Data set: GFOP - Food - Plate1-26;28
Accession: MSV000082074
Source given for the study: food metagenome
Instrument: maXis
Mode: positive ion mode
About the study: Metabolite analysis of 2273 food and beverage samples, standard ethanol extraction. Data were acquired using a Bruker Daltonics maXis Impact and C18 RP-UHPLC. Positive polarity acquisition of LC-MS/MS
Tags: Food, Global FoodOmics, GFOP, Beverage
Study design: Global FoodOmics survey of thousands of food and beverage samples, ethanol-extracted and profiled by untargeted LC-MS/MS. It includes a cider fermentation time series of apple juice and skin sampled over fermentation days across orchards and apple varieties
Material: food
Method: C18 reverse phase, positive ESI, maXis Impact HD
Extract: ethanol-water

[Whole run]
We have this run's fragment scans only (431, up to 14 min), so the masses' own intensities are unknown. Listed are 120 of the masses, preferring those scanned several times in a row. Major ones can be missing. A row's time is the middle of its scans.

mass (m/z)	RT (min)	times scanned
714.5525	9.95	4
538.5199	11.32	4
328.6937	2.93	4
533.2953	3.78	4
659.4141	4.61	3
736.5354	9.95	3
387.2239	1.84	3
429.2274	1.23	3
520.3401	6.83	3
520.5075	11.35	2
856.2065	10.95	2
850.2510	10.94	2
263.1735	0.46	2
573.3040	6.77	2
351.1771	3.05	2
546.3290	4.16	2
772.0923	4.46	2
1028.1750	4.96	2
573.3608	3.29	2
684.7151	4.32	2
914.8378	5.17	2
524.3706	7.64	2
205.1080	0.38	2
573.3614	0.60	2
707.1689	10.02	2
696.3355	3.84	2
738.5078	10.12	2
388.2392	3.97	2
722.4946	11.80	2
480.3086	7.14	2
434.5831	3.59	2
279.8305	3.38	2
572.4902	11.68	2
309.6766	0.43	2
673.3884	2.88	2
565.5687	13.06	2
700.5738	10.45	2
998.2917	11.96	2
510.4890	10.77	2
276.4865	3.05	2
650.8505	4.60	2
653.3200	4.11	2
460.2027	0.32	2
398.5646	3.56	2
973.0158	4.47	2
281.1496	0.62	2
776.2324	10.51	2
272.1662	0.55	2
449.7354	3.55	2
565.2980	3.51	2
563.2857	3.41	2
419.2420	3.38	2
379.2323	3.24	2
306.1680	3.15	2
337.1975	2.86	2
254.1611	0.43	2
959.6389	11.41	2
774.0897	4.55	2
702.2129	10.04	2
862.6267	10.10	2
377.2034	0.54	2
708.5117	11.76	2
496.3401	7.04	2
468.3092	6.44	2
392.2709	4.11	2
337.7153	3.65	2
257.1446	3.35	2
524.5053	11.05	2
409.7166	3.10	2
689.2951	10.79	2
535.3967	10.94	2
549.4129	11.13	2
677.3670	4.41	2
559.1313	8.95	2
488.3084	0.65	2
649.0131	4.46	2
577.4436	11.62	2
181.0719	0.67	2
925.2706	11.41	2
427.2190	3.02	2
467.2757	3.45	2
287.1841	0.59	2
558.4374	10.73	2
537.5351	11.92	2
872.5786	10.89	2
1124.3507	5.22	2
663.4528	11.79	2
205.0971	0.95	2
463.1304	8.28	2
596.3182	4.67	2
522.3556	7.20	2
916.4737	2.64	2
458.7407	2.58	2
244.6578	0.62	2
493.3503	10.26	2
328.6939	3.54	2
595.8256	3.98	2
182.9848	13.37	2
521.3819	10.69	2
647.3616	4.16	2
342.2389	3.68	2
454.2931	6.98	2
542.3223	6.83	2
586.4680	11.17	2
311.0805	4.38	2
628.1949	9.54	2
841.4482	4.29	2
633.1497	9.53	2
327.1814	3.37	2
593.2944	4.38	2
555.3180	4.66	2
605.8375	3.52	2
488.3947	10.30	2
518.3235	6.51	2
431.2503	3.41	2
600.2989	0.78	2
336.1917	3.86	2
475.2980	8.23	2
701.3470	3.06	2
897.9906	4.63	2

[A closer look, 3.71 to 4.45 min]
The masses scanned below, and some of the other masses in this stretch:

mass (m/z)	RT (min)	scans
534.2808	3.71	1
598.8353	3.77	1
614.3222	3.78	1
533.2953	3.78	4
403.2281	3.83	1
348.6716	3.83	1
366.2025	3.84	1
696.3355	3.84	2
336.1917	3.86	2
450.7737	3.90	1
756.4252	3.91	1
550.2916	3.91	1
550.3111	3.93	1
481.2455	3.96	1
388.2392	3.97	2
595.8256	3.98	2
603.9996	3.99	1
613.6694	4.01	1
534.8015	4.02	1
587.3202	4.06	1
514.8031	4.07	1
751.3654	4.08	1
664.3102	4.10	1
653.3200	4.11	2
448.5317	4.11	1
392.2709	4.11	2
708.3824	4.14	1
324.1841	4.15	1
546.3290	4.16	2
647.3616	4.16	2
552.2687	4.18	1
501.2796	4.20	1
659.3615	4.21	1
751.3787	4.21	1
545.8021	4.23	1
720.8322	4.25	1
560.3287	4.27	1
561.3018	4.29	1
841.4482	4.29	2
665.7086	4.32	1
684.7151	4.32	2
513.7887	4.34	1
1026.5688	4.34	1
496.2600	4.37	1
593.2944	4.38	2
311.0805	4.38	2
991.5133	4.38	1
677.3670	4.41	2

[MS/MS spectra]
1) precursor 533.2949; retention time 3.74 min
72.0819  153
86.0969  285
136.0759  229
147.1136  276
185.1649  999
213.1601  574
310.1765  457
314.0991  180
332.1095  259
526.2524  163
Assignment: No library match. No confident formula. Fragments with one fitting formula: 136.0759 C8H10NO+, 86.0969 C5H12N+.

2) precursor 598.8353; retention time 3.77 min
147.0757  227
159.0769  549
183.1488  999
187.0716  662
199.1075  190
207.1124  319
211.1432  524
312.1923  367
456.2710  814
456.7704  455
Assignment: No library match. No confident formula. Fragments with one fitting formula: 147.0757 C5H11N2O3+.

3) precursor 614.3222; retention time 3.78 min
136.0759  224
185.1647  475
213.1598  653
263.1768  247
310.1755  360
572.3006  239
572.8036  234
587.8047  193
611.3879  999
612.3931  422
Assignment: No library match. No confident formula. Fragments with one fitting formula: 136.0759 C8H10NO+.

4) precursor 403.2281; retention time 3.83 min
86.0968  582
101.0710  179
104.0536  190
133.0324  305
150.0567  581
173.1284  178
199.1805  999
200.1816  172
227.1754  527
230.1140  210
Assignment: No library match. No confident formula. Fragments with one fitting formula: 173.1284 C8H17N2O2+, 101.0710 C4H9N2O+, 86.0968 C5H12N+.

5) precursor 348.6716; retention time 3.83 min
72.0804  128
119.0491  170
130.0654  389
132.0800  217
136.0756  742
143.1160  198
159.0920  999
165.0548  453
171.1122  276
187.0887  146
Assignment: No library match. No confident formula. Fragments with one fitting formula: 136.0756 C8H10NO+, 132.0800 C9H10N+, 130.0654 C9H8N+, 72.0804 C4H10N+.

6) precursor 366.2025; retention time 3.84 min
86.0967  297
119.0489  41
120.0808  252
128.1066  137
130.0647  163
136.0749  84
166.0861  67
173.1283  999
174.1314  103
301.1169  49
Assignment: Tentatively Ser-Leu-Phe, CC(C)CC(NC(=O)C(N)CO)C(=O)NC(Cc1ccccc1)C(=O)O or a related isomer (C18H27N3O5, [M+H]+).
Peak formulas, by exact mass: m/z 86.0967 C5H12N+; m/z 119.0489 C8H7O+; m/z 120.0808 C8H10N+; m/z 128.1066 C7H14NO+; m/z 130.0647 C9H8N+; m/z 136.0749 C8H10NO+; m/z 166.0861 C9H12NO2+; m/z 173.1283 C8H17N2O2+ (C10H11NO3 lost)
Chance of each structure for C18H27N3O5 [M+H]+: Ser-Leu-Phe, CC(C)CC(NC(=O)C(N)CO)C(=O)NC(Cc1ccccc1)C(=O)O, p=0.26; Ser-Ile-Phe, CCC(C)C(NC(=O)C(N)CO)C(=O)NC(Cc1ccccc1)C(=O)O, p=0.07; other, p=0.67

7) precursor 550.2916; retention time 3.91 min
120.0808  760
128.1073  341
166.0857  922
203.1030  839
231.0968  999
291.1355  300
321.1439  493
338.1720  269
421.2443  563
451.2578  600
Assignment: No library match. No confident formula. Fragments with one fitting formula: 128.1073 C7H14NO+, 120.0808 C8H10N+.

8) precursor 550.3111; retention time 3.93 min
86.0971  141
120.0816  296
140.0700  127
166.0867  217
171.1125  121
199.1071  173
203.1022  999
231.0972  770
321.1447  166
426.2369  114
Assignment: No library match. No confident formula. Fragments with one fitting formula: 166.0867 C9H12NO2+, 86.0971 C5H12N+.

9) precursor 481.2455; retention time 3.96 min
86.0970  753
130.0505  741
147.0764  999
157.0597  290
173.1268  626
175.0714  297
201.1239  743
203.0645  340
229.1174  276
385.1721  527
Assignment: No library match. No confident formula. Fragments with one fitting formula: 147.0764 C5H11N2O3+, 130.0505 C5H8NO3+, 86.0970 C5H12N+.

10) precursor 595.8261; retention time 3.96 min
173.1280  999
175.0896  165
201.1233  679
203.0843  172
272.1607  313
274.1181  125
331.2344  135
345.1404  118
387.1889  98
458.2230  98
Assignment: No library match. No confident formula.

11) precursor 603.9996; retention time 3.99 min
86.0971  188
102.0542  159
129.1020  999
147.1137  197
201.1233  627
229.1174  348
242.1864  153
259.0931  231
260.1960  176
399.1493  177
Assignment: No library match. No confident formula. Fragments with one fitting formula: 102.0542 C4H8NO2+, 86.0971 C5H12N+.

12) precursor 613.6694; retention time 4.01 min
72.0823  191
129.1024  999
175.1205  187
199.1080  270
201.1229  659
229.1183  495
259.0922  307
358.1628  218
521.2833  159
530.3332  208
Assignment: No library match. No confident formula. Fragments with one fitting formula: 129.1024 C6H13N2O+.

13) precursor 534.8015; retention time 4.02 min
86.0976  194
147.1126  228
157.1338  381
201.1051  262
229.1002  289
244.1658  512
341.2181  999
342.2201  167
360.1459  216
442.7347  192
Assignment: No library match. No confident formula. Fragments with one fitting formula: 157.1338 C8H17N2O+, 147.1126 C6H15N2O2+.

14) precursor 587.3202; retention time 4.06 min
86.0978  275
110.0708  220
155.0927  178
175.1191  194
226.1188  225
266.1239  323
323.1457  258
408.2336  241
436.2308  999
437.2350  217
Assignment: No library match. No confident formula. Fragments with one fitting formula: 155.0927 C6H11N4O+, 110.0708 C5H8N3+.

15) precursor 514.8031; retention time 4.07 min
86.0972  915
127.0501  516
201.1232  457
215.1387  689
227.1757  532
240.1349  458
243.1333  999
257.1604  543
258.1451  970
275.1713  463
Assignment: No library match. No confident formula. Fragments with one fitting formula: 127.0501 C5H7N2O2+, 86.0972 C5H12N+.

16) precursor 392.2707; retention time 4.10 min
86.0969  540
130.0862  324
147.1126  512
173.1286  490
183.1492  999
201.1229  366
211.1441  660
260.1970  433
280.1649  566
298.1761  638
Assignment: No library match. No confident formula. Fragments with one fitting formula: 173.1286 C8H17N2O2+, 147.1126 C6H15N2O2+, 130.0862 C6H12NO2+, 86.0969 C5H12N+.

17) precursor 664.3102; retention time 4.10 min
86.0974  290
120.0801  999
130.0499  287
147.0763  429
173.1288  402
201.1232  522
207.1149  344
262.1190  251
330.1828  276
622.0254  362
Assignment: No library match. No confident formula. Fragments with one fitting formula: 147.0763 C5H11N2O3+, 130.0499 C5H8NO3+, 120.0801 C8H10N+.

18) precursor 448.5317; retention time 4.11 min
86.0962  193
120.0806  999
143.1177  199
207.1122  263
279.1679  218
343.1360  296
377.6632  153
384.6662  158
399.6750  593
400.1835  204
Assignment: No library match. No confident formula. Fragments with one fitting formula: 143.1177 C7H15N2O+, 120.0806 C8H10N+, 86.0962 C5H12N+.

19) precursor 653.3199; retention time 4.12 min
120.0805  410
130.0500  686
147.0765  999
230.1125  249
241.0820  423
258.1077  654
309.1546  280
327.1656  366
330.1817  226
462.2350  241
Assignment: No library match. No confident formula. Fragments with one fitting formula: 147.0765 C5H11N2O3+, 130.0500 C5H8NO3+, 120.0805 C8H10N+.

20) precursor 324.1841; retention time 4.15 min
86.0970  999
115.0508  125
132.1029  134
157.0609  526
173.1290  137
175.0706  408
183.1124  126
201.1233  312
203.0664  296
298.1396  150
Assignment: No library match. No confident formula. Fragments with one fitting formula: 86.0970 C5H12N+.

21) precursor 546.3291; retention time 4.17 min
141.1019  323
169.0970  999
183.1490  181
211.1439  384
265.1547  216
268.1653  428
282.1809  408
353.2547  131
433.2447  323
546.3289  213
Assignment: Tentatively CCC(C)C(N)C(=O)N1CCCC1C(=O)NC(C)C(=O)NC(C(=O)NC(Cc1ccccc1)C(=O)O)C(C)C or a related isomer (C28H43N5O6, [M+H]+).
Peak formulas, by exact mass: m/z 141.1019 C7H13N2O+; m/z 169.0970 C8H13N2O2+; m/z 183.1490 C10H19N2O+; m/z 211.1439 C11H19N2O2+; m/z 265.1547 C14H21N2O3+; m/z 268.1653 C13H22N3O3+; m/z 282.1809 C14H24N3O3+; m/z 353.2547 C18H33N4O3+ (C10H11NO3 lost); m/z 433.2447 C22H33N4O5+ (C6H11NO lost); m/z 546.3289 C28H44N5O6+ precursor
Chance of each structure for C28H43N5O6 [M+H]+: CCC(C)C(N)C(=O)N1CCCC1C(=O)NC(C)C(=O)NC(C(=O)NC(Cc1ccccc1)C(=O)O)C(C)C, p=0.41; CC(C)CC(N)C(=O)N1CCCC1C(=O)NC(C)C(=O)NC(C(=O)NC(Cc1ccccc1)C(=O)O)C(C)C (in silico), p=0.04; other, p=0.55

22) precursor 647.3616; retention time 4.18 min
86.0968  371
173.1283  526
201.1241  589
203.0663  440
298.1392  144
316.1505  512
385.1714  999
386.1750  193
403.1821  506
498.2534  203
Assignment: Tentatively CCC(C)C(NC(=O)C(CC(=O)O)NC(=O)C(N)CO)C(=O)NC(CO)C(=O)NC(CC(C)C)C(=O)NC(CC(C)C)C(=O)O or a related isomer (C28H50N6O11, [M+H]+).
Peak formulas, by exact mass: m/z 86.0968 C5H12N+; m/z 173.1283 C8H17N2O2+; m/z 201.1241 C9H17N2O3+; m/z 203.0663 C7H11N2O5+; m/z 298.1392 C13H20N3O5+; m/z 316.1505 C13H22N3O6+; m/z 403.1821 C16H27N4O8+

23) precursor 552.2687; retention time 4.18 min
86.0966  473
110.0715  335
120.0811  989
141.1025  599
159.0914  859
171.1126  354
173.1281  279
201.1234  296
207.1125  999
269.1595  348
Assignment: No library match. No confident formula. Fragments with one fitting formula: 159.0914 C10H11N2+, 141.1025 C7H13N2O+, 120.0811 C8H10N+, 86.0966 C5H12N+.

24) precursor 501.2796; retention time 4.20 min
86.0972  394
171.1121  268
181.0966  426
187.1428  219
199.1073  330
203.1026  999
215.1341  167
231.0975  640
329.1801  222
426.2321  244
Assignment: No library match. No confident formula. Fragments with one fitting formula: 86.0972 C5H12N+.

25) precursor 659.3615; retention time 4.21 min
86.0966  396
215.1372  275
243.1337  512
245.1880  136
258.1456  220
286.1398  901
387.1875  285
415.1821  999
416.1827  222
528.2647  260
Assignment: Likely formula C29H50N6O11 ([M+H]+, ion C29H51N6O11+).
Peak formulas, by exact mass: m/z 86.0966 C5H12N+; m/z 243.1337 C11H19N2O4+; m/z 245.1880 C15H23N3+•; m/z 258.1456 C11H20N3O4+; m/z 286.1398 C12H20N3O5+; m/z 415.1821 C17H27N4O8+; m/z 528.2647 C23H38N5O9+ (C6H13NO2 lost)

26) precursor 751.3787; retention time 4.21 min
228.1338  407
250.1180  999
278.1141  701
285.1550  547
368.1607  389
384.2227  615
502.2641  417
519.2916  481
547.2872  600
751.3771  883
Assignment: Likely formula C37H50N8O9 ([M+H]+, ion C37H51N8O9+).
Peak formulas, by exact mass: m/z 228.1338 C10H18N3O3+; m/z 250.1180 C12H16N3O3+; m/z 547.2872 C26H39N6O7+; m/z 751.3771 C37H51N8O9+ precursor

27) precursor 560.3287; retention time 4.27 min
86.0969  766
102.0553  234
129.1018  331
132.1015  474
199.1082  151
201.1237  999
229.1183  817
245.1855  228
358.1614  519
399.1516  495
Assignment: Likely formula C25H45N5O9 ([M+H]+, ion C25H46N5O9+).
Peak formulas, by exact mass: m/z 86.0969 C5H12N+; m/z 102.0553 C4H8NO2+; m/z 129.1018 C6H13N2O+; m/z 132.1015 C6H14NO2+; m/z 199.1082 C9H15N2O3+; m/z 201.1237 C9H17N2O3+; m/z 229.1183 C10H17N2O4+; m/z 245.1855 C12H25N2O3+; m/z 358.1614 C15H24N3O7+; m/z 399.1516 C18H25NO9+•

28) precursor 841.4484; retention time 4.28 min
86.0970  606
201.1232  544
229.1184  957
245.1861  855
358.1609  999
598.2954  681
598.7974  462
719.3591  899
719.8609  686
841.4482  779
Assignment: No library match. No confident formula. Fragments with one fitting formula: 86.0970 C5H12N+.

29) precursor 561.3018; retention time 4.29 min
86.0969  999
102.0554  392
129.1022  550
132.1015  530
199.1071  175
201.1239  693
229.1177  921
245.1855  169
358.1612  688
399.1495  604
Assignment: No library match. No confident formula. Fragments with one fitting formula: 129.1022 C6H13N2O+, 102.0554 C4H8NO2+, 86.0969 C5H12N+.

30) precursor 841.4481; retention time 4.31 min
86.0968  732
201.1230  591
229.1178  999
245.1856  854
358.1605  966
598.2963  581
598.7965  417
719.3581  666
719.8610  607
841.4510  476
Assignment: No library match. No confident formula. Fragments with one fitting formula: 86.0968 C5H12N+.

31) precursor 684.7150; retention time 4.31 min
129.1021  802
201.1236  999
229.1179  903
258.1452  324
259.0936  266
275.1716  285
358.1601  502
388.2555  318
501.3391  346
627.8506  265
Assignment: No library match. No confident formula. Fragments with one fitting formula: 129.1021 C6H13N2O+.

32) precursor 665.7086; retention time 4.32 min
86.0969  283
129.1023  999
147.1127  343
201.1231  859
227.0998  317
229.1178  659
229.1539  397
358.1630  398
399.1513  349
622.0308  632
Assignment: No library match. No confident formula. Fragments with one fitting formula: 147.1127 C6H15N2O2+, 129.1023 C6H13N2O+, 86.0969 C5H12N+.

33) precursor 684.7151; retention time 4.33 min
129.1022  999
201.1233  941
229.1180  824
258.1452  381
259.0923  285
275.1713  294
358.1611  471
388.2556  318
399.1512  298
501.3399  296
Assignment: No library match. No confident formula. Fragments with one fitting formula: 129.1022 C6H13N2O+.

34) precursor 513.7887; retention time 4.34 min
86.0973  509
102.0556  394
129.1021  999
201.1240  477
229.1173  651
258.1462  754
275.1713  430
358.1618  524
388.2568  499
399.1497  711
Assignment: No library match. No confident formula. Fragments with one fitting formula: 102.0556 C4H8NO2+.

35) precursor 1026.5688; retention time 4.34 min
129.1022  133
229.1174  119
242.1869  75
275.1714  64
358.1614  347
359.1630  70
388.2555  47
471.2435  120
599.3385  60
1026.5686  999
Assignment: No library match. No confident formula. Fragments with one fitting formula: 129.1022 C6H13N2O+.

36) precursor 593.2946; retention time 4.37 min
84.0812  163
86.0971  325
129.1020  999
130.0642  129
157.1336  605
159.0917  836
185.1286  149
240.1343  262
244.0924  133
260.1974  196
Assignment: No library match. No confident formula. Fragments with one fitting formula: 159.0917 C10H11N2+, 157.1336 C8H17N2O+, 86.0971 C5H12N+, 84.0812 C5H10N+.

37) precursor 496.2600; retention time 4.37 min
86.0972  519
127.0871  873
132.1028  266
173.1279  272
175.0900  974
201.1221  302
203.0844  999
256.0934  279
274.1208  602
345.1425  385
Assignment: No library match. No confident formula. Fragments with one fitting formula: 127.0871 C6H11N2O+, 86.0972 C5H12N+.

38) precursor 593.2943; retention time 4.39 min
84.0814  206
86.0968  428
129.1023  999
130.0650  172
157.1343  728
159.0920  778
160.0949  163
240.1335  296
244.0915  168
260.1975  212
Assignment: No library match. No confident formula. Fragments with one fitting formula: 159.0920 C10H11N2+, 157.1343 C8H17N2O+, 130.0650 C9H8N+, 129.1023 C6H13N2O+, 86.0968 C5H12N+, 84.0814 C5H10N+.

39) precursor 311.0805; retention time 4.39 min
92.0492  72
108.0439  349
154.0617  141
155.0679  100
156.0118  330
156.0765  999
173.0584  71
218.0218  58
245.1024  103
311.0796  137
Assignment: Likely Sulfadimethoxine, COc1cc(NS(=O)(=O)c2ccc(N)cc2)nc(OC)n1 (C12H14N4O4S, [M+H]+). Likely class: Benzene and substituted derivatives.
Peak formulas, by exact mass: m/z 92.0492 C6H6N+ (piece *c1ccc(N)cc1); m/z 108.0439 C6H6NO+; m/z 154.0617 C6H8N3O2+ (piece *Nc1cc(OC)nc(OC)n1); m/z 156.0118 C6H6NO2S+ (piece *S(=O)(=O)c1ccc(N)cc1); m/z 156.0765 C6H10N3O2+ (piece *Nc1cc(OC)nc(OC)n1); m/z 245.1024 C12H13N4O2+ (H2O2S lost); m/z 311.0796 C12H15N4O4S+ precursor
Chance of each structure for C12H14N4O4S [M+H]+: Sulfadimethoxine, COc1cc(NS(=O)(=O)c2ccc(N)cc2)nc(OC)n1, p=0.78; sulphamoprine, COc1cc(OC)nc(NS(=O)(=O)c2ccc(N)cc2)n1, p=0.09; Sulfadoxine, COc1ncnc(NS(=O)(=O)c2ccc(N)cc2)c1OC, p=0.05; other, p=0.08

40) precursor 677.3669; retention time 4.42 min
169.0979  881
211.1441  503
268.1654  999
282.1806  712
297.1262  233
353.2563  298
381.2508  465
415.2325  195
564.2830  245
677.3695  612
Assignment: Likely formula C36H48N6O7 ([M+H]+, ion C36H49N6O7+). A better scan would help confirm this.
Peak formulas, by exact mass: m/z 169.0979 C8H13N2O2+; m/z 211.1441 C11H19N2O2+; m/z 268.1654 C13H22N3O3+; m/z 282.1806 C14H24N3O3+; m/z 415.2325 C22H31N4O4+; m/z 677.3695 C36H49N6O7+ precursor
Chance of each structure for C36H48N6O7 [M+H]+: CCC(C)C(N)C(=O)NC(C(=O)NC(Cc1ccc(O)cc1)C(=O)N1CCCC1C(=O)NC(Cc1c[nH]c2ccccc12)C(=O)O)C(C)C, p=0.16; CCC(C)C(NC(=O)C(N)C(C)C)C(=O)NC(Cc1ccc(O)cc1)C(=O)N1CCCC1C(=O)NC(Cc1c[nH]c2ccccc12)C(=O)O (in silico), p=0.11; other, p=0.73

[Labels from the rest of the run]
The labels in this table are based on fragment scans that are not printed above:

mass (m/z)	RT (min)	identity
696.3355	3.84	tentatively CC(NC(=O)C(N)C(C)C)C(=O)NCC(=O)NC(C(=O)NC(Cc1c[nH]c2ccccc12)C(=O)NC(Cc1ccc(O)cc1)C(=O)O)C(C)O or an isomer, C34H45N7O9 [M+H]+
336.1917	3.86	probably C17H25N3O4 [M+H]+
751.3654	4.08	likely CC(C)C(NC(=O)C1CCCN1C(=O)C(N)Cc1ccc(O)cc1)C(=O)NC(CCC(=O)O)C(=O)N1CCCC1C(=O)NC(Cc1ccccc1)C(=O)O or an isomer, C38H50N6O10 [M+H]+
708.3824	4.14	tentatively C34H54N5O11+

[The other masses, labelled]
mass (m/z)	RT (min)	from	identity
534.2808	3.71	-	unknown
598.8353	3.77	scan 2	unknown
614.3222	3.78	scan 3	unknown
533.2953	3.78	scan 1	unknown
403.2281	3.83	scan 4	unknown
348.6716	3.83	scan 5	unknown
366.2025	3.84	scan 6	tentatively Ser-Leu-Phe or an isomer, C18H27N3O5 [M+H]+
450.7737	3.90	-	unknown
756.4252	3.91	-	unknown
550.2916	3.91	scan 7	unknown
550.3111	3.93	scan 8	unknown
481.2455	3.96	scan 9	unknown
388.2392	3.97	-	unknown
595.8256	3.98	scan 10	unknown
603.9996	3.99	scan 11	unknown
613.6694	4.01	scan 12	unknown
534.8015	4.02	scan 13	unknown
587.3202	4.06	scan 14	unknown
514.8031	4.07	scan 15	unknown
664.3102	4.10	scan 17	unknown
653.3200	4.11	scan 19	unknown
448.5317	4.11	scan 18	unknown
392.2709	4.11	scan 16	unknown
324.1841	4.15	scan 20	unknown
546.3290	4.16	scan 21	tentatively CCC(C)C(N)C(=O)N1CCCC1C(=O)NC(C)C(=O)NC(C(=O)NC(Cc1ccccc1)C(=O)O)C(C)C or an isomer, C28H43N5O6 [M+H]+
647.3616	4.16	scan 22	tentatively CCC(C)C(NC(=O)C(CC(=O)O)NC(=O)C(N)CO)C(=O)NC(CO)C(=O)NC(CC(C)C)C(=O)NC(CC(C)C)C(=O)O or an isomer, C28H50N6O11 [M+H]+
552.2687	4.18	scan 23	unknown
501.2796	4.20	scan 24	unknown
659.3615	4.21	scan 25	probably C29H50N6O11 [M+H]+
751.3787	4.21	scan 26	probably C37H50N8O9 [M+H]+
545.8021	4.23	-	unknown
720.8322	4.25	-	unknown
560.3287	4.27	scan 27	probably C25H45N5O9 [M+H]+
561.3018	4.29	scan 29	unknown
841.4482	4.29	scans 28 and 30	unknown
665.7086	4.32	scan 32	unknown
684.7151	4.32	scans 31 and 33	unknown
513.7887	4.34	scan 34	unknown
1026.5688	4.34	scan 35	unknown
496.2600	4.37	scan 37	unknown
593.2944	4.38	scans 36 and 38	unknown
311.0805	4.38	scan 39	likely Sulfadimethoxine, C12H14N4O4S [M+H]+, often an added standard
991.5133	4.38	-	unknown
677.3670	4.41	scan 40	probably C36H48N6O7 [M+H]+